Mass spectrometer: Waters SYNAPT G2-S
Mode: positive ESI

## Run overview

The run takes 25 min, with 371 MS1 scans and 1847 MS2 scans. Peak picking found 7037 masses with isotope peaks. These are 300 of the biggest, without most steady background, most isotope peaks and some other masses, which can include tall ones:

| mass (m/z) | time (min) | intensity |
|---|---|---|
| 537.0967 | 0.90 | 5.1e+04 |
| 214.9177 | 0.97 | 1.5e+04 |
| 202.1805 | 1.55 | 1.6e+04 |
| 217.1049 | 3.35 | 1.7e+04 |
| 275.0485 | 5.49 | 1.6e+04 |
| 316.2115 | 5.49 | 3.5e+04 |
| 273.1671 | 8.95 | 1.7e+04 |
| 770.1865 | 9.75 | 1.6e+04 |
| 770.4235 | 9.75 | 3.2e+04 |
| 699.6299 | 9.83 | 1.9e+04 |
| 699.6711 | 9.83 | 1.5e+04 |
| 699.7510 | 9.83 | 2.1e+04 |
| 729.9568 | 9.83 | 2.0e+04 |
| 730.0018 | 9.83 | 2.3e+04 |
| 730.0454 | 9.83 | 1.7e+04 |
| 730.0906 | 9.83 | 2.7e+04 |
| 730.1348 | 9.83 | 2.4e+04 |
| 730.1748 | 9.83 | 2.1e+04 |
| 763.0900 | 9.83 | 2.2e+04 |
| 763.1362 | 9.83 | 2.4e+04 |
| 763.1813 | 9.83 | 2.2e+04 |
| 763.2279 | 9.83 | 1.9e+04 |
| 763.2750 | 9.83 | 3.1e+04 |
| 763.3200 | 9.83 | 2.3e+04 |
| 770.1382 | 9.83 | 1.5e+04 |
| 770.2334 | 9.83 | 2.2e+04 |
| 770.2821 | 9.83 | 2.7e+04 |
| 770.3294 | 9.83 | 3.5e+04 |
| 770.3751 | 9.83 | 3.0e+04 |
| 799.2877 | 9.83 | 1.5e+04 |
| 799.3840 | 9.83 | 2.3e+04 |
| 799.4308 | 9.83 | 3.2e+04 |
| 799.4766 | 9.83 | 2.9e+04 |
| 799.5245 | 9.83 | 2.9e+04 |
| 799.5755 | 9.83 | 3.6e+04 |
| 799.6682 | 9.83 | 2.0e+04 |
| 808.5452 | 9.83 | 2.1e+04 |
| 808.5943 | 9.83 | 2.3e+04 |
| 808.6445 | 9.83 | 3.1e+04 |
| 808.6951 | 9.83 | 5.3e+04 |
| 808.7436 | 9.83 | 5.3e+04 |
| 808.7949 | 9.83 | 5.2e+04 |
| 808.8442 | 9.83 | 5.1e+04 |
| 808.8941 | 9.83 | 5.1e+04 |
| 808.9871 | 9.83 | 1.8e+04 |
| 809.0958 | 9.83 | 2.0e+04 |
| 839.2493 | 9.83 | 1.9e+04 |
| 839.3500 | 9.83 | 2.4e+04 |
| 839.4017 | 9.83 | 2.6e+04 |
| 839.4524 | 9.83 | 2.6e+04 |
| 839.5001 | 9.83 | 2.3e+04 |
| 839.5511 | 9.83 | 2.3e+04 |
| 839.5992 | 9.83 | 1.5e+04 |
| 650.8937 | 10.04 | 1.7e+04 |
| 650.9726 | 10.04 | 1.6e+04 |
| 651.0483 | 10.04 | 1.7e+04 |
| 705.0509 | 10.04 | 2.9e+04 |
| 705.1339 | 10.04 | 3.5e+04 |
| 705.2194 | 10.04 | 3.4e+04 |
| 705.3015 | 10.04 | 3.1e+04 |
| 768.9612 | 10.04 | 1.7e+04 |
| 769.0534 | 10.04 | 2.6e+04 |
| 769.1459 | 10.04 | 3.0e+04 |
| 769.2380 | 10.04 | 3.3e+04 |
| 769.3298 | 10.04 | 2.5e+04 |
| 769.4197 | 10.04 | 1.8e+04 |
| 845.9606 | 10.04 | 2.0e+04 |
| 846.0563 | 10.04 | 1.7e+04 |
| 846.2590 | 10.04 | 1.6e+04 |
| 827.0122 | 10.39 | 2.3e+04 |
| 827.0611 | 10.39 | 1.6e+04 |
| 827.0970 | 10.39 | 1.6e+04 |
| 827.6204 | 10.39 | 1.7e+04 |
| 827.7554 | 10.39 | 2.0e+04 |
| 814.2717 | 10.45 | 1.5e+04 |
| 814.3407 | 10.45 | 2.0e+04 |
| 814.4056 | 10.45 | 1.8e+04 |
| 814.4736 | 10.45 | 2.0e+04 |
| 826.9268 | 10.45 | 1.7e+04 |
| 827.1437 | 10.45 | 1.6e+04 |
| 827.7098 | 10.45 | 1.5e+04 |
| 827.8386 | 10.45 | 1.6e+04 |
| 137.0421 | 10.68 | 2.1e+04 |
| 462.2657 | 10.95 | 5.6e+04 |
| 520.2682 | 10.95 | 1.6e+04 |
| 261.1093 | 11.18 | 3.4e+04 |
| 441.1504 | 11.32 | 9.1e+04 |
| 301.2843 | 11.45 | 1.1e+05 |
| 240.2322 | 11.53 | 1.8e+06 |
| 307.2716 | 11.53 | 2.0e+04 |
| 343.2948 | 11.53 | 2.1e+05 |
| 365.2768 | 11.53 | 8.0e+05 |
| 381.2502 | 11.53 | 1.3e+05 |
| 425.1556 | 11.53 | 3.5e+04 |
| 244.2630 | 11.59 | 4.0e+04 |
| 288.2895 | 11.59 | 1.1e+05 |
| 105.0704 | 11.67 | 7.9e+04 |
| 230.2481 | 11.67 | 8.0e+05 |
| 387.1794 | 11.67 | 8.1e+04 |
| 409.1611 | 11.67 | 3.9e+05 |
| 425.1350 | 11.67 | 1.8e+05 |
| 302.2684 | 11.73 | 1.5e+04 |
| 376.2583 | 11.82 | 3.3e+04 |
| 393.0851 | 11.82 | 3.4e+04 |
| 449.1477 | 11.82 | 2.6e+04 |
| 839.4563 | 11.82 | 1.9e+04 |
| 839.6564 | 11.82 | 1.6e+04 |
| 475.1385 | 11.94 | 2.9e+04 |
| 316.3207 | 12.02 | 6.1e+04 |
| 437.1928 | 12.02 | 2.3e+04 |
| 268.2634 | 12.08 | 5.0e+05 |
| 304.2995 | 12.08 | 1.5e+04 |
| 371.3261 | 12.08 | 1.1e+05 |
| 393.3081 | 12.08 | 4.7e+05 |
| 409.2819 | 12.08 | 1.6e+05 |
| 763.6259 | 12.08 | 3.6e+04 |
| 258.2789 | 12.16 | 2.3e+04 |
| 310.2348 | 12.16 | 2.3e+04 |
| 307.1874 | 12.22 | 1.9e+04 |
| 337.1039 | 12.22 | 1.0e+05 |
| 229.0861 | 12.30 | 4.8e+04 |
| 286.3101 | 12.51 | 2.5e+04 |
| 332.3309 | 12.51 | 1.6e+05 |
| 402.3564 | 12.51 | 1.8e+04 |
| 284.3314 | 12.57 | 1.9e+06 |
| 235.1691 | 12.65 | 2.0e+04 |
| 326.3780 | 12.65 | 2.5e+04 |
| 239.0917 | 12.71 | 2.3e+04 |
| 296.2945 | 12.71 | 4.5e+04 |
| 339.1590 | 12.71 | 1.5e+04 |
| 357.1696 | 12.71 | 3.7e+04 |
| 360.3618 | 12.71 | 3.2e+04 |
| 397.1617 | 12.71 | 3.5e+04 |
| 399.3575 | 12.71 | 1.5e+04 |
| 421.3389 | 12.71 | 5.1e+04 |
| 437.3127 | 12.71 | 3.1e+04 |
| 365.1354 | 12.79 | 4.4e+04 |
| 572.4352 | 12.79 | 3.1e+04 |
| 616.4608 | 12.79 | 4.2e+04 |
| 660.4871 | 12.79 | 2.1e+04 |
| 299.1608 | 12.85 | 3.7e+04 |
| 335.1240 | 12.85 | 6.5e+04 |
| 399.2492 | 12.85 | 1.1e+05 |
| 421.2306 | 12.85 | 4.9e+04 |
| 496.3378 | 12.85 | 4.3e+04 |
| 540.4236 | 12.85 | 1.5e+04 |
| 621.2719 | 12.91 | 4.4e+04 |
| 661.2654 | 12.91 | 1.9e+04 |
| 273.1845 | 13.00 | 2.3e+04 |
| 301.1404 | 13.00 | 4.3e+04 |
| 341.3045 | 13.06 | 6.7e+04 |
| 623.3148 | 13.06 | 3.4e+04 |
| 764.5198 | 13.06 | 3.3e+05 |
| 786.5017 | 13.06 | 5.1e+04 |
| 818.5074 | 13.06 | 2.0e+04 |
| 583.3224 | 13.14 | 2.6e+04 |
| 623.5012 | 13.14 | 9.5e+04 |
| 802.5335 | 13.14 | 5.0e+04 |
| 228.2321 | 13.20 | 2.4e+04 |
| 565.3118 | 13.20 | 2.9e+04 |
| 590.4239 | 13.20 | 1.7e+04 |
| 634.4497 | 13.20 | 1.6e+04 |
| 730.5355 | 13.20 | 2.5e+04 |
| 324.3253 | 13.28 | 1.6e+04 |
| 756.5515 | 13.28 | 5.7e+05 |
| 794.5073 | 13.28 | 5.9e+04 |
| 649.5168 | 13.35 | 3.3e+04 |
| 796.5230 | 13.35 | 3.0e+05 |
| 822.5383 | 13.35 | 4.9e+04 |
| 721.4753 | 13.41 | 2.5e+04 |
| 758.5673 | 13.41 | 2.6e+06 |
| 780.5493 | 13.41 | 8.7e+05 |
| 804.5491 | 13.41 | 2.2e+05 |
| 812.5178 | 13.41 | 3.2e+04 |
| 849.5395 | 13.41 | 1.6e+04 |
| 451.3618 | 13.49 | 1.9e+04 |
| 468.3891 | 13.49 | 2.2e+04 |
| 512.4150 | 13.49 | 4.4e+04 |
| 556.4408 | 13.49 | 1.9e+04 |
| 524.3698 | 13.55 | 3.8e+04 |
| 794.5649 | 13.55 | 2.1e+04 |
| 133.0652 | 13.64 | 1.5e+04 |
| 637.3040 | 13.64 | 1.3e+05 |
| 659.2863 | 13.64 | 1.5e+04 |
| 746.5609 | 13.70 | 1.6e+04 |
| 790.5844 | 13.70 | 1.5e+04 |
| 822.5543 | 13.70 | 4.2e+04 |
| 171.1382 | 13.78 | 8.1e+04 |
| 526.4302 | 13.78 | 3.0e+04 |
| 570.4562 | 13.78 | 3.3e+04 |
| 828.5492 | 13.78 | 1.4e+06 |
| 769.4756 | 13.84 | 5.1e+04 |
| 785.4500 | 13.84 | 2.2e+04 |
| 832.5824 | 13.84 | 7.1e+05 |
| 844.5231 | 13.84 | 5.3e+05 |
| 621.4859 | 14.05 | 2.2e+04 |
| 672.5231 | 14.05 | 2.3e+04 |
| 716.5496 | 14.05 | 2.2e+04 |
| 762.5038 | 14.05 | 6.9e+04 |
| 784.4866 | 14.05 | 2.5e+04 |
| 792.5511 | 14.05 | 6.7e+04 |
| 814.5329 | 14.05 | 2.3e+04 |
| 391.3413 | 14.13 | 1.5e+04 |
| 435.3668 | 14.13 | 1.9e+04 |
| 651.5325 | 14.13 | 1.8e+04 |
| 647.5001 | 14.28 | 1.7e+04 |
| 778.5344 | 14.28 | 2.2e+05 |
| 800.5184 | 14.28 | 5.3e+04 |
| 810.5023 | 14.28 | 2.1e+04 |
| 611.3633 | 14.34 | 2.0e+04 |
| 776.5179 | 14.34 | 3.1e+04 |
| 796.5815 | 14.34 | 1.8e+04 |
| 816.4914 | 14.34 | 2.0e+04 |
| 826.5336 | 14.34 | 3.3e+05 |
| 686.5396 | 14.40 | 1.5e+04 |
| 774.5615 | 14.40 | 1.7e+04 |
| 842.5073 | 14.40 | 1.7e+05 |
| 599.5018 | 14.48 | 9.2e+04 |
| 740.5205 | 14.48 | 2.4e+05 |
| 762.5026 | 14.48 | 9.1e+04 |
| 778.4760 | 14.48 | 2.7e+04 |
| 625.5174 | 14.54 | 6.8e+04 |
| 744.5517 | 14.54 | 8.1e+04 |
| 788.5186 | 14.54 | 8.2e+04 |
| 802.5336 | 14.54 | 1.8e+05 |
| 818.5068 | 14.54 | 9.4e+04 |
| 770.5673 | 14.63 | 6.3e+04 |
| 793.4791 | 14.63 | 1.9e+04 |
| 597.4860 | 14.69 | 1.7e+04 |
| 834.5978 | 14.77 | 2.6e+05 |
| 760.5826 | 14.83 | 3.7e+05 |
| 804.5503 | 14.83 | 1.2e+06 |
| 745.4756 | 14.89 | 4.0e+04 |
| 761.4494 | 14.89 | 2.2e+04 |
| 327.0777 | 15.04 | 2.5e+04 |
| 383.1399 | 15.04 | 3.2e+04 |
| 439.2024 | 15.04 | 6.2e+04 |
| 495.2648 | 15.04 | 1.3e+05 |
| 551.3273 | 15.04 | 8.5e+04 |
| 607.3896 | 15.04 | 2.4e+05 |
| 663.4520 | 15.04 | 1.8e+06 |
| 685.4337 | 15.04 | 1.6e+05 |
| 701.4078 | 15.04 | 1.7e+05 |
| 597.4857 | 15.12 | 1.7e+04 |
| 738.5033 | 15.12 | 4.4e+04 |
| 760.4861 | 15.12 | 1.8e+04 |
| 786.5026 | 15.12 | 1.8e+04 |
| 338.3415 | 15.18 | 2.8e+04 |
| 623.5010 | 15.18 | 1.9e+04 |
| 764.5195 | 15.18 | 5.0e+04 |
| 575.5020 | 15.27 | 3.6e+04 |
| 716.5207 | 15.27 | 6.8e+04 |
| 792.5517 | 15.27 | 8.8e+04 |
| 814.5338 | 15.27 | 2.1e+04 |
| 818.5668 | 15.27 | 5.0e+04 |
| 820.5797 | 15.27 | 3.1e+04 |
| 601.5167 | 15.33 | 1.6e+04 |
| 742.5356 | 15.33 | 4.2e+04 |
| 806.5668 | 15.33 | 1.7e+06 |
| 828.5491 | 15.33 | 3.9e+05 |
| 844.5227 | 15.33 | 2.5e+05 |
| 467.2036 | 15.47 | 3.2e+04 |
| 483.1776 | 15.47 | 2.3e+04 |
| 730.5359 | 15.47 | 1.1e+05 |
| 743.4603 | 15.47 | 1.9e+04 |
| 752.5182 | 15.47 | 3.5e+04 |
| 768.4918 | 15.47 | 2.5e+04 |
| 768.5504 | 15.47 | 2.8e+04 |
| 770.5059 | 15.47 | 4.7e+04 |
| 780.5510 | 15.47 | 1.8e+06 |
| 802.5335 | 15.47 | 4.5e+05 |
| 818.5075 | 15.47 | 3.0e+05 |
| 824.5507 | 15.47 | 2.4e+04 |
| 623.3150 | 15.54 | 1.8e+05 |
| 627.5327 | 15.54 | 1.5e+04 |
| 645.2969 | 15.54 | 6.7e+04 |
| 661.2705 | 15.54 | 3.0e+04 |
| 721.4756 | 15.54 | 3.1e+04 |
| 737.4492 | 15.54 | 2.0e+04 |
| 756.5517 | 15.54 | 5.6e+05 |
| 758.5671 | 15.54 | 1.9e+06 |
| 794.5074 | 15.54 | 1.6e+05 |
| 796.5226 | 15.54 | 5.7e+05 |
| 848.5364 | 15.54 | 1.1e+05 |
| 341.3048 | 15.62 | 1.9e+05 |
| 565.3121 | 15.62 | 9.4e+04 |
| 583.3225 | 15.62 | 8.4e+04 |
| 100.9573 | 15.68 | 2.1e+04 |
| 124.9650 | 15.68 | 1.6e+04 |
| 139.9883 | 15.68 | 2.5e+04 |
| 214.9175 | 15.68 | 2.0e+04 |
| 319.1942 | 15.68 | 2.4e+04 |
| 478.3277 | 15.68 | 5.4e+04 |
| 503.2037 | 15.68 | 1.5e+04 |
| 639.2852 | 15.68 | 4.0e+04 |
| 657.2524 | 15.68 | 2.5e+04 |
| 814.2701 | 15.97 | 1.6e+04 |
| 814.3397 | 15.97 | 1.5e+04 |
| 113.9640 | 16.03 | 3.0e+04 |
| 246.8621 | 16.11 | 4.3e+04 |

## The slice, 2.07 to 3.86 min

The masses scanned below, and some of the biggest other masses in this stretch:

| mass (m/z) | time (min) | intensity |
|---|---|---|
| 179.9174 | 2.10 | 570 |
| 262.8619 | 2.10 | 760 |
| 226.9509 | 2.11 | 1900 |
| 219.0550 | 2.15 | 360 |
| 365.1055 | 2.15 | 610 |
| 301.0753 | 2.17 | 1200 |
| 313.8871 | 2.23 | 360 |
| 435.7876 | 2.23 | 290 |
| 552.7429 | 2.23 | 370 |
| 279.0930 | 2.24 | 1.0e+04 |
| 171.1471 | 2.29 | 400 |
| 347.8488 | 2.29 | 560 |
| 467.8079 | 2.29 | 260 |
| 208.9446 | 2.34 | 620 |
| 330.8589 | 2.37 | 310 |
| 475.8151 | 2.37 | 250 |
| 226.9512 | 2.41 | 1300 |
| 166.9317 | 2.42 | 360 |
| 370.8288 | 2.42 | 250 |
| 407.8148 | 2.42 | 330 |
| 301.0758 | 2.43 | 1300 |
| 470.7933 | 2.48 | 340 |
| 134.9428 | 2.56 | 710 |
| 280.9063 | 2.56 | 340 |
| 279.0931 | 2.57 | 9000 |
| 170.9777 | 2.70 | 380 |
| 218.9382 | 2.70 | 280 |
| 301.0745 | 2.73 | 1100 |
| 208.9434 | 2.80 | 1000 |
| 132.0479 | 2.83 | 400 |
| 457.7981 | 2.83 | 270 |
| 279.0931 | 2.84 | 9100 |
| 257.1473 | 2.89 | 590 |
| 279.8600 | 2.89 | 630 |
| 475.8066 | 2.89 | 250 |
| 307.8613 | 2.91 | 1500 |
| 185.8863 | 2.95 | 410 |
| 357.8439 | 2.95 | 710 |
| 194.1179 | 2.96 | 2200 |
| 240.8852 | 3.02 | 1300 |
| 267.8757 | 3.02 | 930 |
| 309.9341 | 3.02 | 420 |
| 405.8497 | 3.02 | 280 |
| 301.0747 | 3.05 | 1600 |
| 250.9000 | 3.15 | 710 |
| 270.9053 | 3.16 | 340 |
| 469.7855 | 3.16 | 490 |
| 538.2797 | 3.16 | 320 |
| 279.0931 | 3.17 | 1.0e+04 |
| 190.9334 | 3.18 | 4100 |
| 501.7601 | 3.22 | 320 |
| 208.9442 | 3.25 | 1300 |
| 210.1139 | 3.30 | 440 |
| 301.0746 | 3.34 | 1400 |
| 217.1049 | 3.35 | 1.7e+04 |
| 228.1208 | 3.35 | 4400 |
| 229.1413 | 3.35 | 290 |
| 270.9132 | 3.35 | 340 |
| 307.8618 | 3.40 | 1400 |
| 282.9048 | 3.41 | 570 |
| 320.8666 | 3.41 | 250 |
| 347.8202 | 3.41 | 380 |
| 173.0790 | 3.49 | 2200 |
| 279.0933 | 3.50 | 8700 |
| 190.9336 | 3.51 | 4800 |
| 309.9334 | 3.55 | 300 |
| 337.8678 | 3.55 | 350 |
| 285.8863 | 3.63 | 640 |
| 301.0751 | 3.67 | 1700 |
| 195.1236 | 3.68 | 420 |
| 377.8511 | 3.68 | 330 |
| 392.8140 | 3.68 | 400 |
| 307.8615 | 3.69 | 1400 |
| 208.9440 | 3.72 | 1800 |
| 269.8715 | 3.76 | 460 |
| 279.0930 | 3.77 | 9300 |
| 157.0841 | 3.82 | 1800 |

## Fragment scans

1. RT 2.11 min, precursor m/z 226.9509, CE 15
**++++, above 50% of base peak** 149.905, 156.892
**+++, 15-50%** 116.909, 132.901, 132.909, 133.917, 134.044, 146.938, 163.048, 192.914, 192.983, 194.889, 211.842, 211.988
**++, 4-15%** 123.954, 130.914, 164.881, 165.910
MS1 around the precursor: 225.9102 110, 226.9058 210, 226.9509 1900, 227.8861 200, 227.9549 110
Unknown.

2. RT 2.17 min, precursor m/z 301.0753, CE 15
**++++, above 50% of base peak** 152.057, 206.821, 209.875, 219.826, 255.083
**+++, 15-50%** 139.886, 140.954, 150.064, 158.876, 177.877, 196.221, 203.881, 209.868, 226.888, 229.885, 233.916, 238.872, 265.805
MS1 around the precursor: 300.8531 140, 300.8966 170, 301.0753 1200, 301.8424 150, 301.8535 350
Ion formula probably C18H15NaOP+. This ion alone may not settle the call. Some main peaks are unassigned, so the spectrum may be mixed.

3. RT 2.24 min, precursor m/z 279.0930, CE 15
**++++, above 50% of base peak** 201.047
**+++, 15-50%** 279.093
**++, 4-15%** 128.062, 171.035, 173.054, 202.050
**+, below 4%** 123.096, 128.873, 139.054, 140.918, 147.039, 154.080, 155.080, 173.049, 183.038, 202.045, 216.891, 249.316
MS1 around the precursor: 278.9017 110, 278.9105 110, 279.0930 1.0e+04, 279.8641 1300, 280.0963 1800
[M+H]+ of C18H15OP; best candidate, uncertain: Triphenylphosphine oxide, O=P(c1ccccc1)(c1ccccc1)c1ccccc1. This scan alone may not settle the call. Confidence 0.58.
Structure candidates for C18H15OP [M+H]+, most likely first: 0.58 Triphenylphosphine oxide, O=P(c1ccccc1)(c1ccccc1)c1ccccc1; 0.04 2-diphenylphosphanylphenol, Oc1ccccc1P(c1ccccc1)c1ccccc1; 0.03 4-diphenylphosphanylphenol, Oc1ccc(P(c2ccccc2)c2ccccc2)cc1; 0.35 none of these

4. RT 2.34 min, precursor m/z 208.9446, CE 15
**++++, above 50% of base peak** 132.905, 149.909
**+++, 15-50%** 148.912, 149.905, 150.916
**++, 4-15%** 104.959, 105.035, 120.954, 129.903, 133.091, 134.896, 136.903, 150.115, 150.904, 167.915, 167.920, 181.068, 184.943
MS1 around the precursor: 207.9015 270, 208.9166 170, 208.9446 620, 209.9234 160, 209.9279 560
Likely inorganic or metal-containing ion. This scan alone may not settle the call. Confidence 0.78. The spectrum may be mixed.

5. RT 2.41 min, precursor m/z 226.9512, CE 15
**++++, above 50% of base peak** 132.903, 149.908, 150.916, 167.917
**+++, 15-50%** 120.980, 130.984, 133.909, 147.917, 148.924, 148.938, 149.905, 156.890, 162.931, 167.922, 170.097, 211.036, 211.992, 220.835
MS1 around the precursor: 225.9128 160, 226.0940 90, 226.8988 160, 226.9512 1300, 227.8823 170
Not annotated.

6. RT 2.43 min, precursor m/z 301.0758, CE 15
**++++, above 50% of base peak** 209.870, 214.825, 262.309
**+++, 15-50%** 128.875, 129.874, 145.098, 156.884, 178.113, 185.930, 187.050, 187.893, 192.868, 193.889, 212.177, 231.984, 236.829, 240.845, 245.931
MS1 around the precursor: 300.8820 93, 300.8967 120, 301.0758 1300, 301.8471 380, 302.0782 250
Ion formula probably C18H15NaOP+. This ion alone may not settle the call. Some main peaks are unassigned, so the spectrum may be mixed.

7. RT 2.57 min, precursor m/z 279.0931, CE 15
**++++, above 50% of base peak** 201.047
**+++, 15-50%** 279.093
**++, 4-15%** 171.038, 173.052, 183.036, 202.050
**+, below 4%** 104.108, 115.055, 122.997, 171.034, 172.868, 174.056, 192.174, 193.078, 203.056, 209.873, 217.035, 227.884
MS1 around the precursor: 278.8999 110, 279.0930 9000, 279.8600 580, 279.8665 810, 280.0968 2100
Likely Triphenylphosphine oxide, O=P(c1ccccc1)(c1ccccc1)c1ccccc1 (C18H15OP, [M+H]+). This scan alone may not settle the call. Confidence 0.75.
Structure candidates for C18H15OP [M+H]+, most likely first: 0.75 Triphenylphosphine oxide, O=P(c1ccccc1)(c1ccccc1)c1ccccc1; 0.25 none of these

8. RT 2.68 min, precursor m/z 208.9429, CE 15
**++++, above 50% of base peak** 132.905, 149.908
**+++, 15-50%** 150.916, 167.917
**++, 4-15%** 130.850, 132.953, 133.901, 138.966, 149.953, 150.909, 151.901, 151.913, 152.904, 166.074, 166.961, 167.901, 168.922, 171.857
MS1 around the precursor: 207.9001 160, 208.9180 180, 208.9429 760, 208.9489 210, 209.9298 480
Likely inorganic or metal-containing ion. Confidence 0.80. The spectrum may be mixed.

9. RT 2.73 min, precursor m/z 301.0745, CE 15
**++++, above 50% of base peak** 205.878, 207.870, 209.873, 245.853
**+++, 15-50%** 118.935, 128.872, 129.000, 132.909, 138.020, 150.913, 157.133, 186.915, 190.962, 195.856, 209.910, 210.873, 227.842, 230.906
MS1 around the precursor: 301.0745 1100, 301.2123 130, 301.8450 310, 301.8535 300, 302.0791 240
Ion formula C18H15NaOP+; adduct and structure open. This ion alone may not settle the call. Some main peaks are unassigned, so the spectrum may be mixed.

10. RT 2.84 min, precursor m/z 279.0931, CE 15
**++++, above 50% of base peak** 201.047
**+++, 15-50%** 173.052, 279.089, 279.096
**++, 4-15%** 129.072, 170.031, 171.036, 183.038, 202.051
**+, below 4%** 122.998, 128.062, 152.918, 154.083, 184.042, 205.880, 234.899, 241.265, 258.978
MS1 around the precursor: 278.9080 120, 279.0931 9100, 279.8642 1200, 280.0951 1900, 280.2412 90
[M+H]+ of C18H15OP; best candidate, uncertain: Triphenylphosphine oxide, O=P(c1ccccc1)(c1ccccc1)c1ccccc1. Confidence 0.54. Likely class: Benzene and substituted derivatives. This scan alone may not settle the call.
Structure candidates for C18H15OP [M+H]+, most likely first: 0.54 Triphenylphosphine oxide, O=P(c1ccccc1)(c1ccccc1)c1ccccc1; 0.46 none of these

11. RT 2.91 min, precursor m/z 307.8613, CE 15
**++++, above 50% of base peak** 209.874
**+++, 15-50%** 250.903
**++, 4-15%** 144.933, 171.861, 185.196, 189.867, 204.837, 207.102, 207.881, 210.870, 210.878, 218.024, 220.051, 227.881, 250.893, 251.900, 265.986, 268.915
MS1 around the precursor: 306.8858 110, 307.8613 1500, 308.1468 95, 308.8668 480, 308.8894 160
Likely inorganic or metal-containing ion. Confidence 0.80.

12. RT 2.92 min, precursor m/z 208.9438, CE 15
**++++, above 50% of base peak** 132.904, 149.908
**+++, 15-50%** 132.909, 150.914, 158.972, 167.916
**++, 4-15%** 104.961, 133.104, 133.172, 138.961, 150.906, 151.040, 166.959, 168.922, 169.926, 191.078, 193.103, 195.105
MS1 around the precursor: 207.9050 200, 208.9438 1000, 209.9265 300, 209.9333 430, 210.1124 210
Likely inorganic or metal-containing ion. Confidence 0.80.

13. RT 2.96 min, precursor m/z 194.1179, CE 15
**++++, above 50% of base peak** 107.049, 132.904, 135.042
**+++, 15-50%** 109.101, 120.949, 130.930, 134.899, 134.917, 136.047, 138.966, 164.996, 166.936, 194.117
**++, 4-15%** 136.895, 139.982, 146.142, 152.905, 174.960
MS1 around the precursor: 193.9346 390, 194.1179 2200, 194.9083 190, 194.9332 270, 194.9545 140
Ion formula probably C11H16NO2+. The call may need more than this one scan. Some main peaks are unassigned, so the spectrum may be mixed.

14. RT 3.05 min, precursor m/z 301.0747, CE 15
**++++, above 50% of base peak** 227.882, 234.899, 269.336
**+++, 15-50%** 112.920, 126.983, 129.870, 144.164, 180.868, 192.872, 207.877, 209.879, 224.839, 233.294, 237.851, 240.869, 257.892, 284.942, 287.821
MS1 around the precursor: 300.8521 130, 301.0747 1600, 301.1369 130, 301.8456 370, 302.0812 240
Ion formula probably C18H15NaOP+. This ion alone may not settle the call. Some main peaks are unassigned, so the spectrum may be mixed.

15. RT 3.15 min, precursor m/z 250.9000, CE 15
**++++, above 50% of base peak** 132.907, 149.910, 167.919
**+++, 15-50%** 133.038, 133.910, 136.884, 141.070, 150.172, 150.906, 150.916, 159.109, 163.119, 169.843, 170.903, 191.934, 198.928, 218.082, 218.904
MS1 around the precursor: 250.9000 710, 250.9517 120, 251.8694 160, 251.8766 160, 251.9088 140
No annotation. The spectrum may be mixed.

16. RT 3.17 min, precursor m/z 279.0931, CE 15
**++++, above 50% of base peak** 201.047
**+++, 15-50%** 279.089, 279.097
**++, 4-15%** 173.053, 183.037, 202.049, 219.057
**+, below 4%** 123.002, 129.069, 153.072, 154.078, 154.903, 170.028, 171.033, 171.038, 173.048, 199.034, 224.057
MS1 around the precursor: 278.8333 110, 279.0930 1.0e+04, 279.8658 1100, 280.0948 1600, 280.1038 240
[M+H]+ of C18H15OP; best candidate, uncertain: Triphenylphosphine oxide, O=P(c1ccccc1)(c1ccccc1)c1ccccc1. Confidence 0.70. Likely class: Benzene and substituted derivatives. This scan alone may not settle the call.
Structure candidates for C18H15OP [M+H]+, most likely first: 0.70 Triphenylphosphine oxide, O=P(c1ccccc1)(c1ccccc1)c1ccccc1; 0.30 none of these

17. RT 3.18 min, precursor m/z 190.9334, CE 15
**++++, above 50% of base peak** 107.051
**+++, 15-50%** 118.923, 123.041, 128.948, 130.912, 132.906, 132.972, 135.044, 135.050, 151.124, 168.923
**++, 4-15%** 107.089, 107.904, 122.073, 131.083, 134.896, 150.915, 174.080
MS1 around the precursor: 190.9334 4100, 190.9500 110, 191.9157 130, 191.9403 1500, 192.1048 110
Precursor loses C2H4O2 to 130.912.

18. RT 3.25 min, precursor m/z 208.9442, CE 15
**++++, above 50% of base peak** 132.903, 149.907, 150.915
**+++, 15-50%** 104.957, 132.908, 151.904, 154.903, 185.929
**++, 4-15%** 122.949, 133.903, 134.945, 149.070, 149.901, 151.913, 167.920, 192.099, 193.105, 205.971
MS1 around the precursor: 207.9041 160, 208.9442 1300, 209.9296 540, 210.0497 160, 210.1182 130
Likely inorganic or metal-containing ion. This scan alone may not settle the call. Confidence 0.78.

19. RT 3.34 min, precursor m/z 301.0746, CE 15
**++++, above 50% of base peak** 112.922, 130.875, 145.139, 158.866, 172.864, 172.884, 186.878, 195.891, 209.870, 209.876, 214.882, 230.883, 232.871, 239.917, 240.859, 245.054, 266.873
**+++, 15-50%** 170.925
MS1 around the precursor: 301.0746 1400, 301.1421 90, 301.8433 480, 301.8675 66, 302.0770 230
Ion formula C18H15NaOP+; adduct and structure open. This ion alone may not settle the call. Some main peaks are unassigned, so the spectrum may be mixed.

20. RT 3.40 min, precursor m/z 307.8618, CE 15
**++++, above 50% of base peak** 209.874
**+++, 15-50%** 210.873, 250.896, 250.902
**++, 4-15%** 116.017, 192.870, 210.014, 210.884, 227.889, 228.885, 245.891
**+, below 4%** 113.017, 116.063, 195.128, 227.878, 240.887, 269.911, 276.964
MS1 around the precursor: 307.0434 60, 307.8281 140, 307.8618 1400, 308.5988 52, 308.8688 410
Likely inorganic or metal-containing ion. This scan alone may not settle the call. Confidence 0.78.

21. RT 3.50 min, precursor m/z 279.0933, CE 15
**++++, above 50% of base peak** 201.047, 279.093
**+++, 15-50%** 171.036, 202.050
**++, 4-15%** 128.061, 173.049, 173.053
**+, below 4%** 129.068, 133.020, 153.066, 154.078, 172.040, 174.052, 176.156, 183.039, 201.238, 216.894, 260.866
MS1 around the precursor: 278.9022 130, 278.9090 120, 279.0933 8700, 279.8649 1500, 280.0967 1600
[M+H]+ of C18H15OP; best candidate, uncertain: Triphenylphosphine oxide, O=P(c1ccccc1)(c1ccccc1)c1ccccc1. This scan alone may not settle the call. Confidence 0.58.
Structure candidates for C18H15OP [M+H]+, most likely first: 0.58 Triphenylphosphine oxide, O=P(c1ccccc1)(c1ccccc1)c1ccccc1; 0.42 none of these

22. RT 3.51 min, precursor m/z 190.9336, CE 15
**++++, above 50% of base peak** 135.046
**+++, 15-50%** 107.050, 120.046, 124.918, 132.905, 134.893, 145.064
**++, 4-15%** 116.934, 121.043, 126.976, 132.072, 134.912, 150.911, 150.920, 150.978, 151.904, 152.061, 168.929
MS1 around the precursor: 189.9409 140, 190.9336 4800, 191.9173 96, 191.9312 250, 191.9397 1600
Precursor loses C2H2O3 to 116.934.

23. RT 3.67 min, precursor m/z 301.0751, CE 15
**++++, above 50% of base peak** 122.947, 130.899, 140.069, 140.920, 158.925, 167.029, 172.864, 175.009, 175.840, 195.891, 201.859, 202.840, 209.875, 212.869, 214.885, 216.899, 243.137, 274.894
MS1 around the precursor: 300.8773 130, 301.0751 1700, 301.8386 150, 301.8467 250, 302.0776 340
Ion formula C18H15NaOP+; adduct and structure open. This ion alone may not settle the call. Some main peaks are unassigned, so the spectrum may be mixed.

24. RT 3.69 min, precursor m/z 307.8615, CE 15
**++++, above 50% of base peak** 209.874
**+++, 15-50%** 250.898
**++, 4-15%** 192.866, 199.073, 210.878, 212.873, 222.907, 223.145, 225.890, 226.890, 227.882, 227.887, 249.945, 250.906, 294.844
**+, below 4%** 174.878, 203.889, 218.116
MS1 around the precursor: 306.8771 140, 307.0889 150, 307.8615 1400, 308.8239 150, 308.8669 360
Likely inorganic or metal-containing ion. This scan alone may not settle the call. Confidence 0.78.

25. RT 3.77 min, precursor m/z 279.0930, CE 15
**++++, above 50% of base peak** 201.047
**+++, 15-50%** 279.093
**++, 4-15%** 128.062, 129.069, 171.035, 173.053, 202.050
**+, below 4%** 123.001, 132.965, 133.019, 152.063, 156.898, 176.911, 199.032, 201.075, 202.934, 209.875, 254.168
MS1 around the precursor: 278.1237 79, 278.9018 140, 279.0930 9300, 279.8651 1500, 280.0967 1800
[M+H]+ of C18H15OP; best candidate, uncertain: Triphenylphosphine oxide, O=P(c1ccccc1)(c1ccccc1)c1ccccc1. This scan alone may not settle the call. Confidence 0.54.
Structure candidates for C18H15OP [M+H]+, most likely first: 0.54 Triphenylphosphine oxide, O=P(c1ccccc1)(c1ccccc1)c1ccccc1; 0.46 none of these

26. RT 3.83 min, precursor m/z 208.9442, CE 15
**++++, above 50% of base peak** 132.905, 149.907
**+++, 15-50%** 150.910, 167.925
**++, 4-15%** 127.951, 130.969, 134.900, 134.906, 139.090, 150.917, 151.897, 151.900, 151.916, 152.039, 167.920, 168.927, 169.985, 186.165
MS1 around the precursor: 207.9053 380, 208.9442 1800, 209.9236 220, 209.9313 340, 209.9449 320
Likely inorganic or metal-containing ion. Confidence 0.80.

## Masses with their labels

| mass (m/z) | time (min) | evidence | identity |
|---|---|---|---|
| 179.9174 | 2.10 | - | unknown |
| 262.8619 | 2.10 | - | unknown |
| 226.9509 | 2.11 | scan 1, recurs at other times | unknown (perhaps background, or a peak's tail) |
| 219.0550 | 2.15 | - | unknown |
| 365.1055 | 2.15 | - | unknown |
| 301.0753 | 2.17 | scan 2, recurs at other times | tentatively C18H15NaOP+ (the spectrum may be mixed) (perhaps background, or a peak's tail) |
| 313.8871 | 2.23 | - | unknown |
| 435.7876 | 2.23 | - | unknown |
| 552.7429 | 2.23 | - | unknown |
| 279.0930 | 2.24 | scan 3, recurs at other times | tentatively Triphenylphosphine oxide, C18H15OP [M+H]+, usually a lab contaminant (perhaps background, or a peak's tail) |
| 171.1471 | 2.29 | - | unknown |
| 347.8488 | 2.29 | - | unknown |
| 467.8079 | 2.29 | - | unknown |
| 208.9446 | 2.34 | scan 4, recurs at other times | probably an inorganic or metal-containing ion (perhaps background, or a peak's tail) |
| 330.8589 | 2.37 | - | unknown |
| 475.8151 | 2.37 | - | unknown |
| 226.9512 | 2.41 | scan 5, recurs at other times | unknown (perhaps background, or a peak's tail) |
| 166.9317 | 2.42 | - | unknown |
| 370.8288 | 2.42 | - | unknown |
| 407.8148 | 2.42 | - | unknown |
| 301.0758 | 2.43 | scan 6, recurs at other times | tentatively C18H15NaOP+ (the spectrum may be mixed) (perhaps background, or a peak's tail) |
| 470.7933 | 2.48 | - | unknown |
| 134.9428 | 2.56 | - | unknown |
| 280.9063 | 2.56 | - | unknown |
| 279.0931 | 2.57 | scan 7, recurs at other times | likely Triphenylphosphine oxide, C18H15OP [M+H]+, usually a lab contaminant (perhaps background, or a peak's tail) |
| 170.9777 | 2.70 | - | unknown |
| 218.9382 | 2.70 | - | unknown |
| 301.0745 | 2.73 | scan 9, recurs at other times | probably C18H15NaOP+ (the spectrum may be mixed) (perhaps background, or a peak's tail) |
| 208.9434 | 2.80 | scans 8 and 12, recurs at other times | probably an inorganic or metal-containing ion (perhaps background, or a peak's tail) |
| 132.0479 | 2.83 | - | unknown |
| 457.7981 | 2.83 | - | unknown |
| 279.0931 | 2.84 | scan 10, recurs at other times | tentatively Triphenylphosphine oxide, C18H15OP [M+H]+, usually a lab contaminant (perhaps background, or a peak's tail) |
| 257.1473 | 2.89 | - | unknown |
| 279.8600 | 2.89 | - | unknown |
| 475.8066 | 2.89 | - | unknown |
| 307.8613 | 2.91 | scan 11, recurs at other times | probably an inorganic or metal-containing ion (perhaps background, or a peak's tail) |
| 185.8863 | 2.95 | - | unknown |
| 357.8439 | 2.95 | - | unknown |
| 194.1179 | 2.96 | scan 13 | tentatively C11H16NO2+ (the spectrum may be mixed) |
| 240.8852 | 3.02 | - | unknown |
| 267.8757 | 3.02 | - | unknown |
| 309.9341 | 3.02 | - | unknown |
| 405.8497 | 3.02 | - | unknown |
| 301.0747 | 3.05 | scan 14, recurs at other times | tentatively C18H15NaOP+ (the spectrum may be mixed) (perhaps background, or a peak's tail) |
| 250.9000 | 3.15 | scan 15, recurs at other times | unknown (perhaps background, or a peak's tail) |
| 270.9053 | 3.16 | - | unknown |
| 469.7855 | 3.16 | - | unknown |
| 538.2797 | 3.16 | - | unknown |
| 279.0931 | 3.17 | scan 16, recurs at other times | tentatively Triphenylphosphine oxide, C18H15OP [M+H]+, usually a lab contaminant (perhaps background, or a peak's tail) |
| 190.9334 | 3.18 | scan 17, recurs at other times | unknown (perhaps background, or a peak's tail) |
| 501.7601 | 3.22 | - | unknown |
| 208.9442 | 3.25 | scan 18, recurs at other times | probably an inorganic or metal-containing ion (perhaps background, or a peak's tail) |
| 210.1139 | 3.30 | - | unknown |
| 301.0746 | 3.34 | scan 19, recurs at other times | probably C18H15NaOP+ (the spectrum may be mixed) (perhaps background, or a peak's tail) |
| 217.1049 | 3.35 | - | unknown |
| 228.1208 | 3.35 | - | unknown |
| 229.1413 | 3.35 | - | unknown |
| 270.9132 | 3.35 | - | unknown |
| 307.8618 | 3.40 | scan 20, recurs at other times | probably an inorganic or metal-containing ion (perhaps background, or a peak's tail) |
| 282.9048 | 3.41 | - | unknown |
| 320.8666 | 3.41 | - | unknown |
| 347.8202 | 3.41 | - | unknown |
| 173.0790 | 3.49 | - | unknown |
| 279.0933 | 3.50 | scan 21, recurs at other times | tentatively Triphenylphosphine oxide, C18H15OP [M+H]+, usually a lab contaminant (perhaps background, or a peak's tail) |
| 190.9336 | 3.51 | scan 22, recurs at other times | unknown (perhaps background, or a peak's tail) |
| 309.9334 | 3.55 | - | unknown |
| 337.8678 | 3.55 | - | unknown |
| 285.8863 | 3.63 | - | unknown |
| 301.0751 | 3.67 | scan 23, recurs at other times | probably C18H15NaOP+ (the spectrum may be mixed) (perhaps background, or a peak's tail) |
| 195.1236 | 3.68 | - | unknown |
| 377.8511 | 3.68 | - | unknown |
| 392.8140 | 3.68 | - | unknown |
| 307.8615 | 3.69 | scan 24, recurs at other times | probably an inorganic or metal-containing ion (perhaps background, or a peak's tail) |
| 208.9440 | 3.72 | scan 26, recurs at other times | probably an inorganic or metal-containing ion (perhaps background, or a peak's tail) |
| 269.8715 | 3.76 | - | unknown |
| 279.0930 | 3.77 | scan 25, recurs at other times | tentatively Triphenylphosphine oxide, C18H15OP [M+H]+, usually a lab contaminant (perhaps background, or a peak's tail) |
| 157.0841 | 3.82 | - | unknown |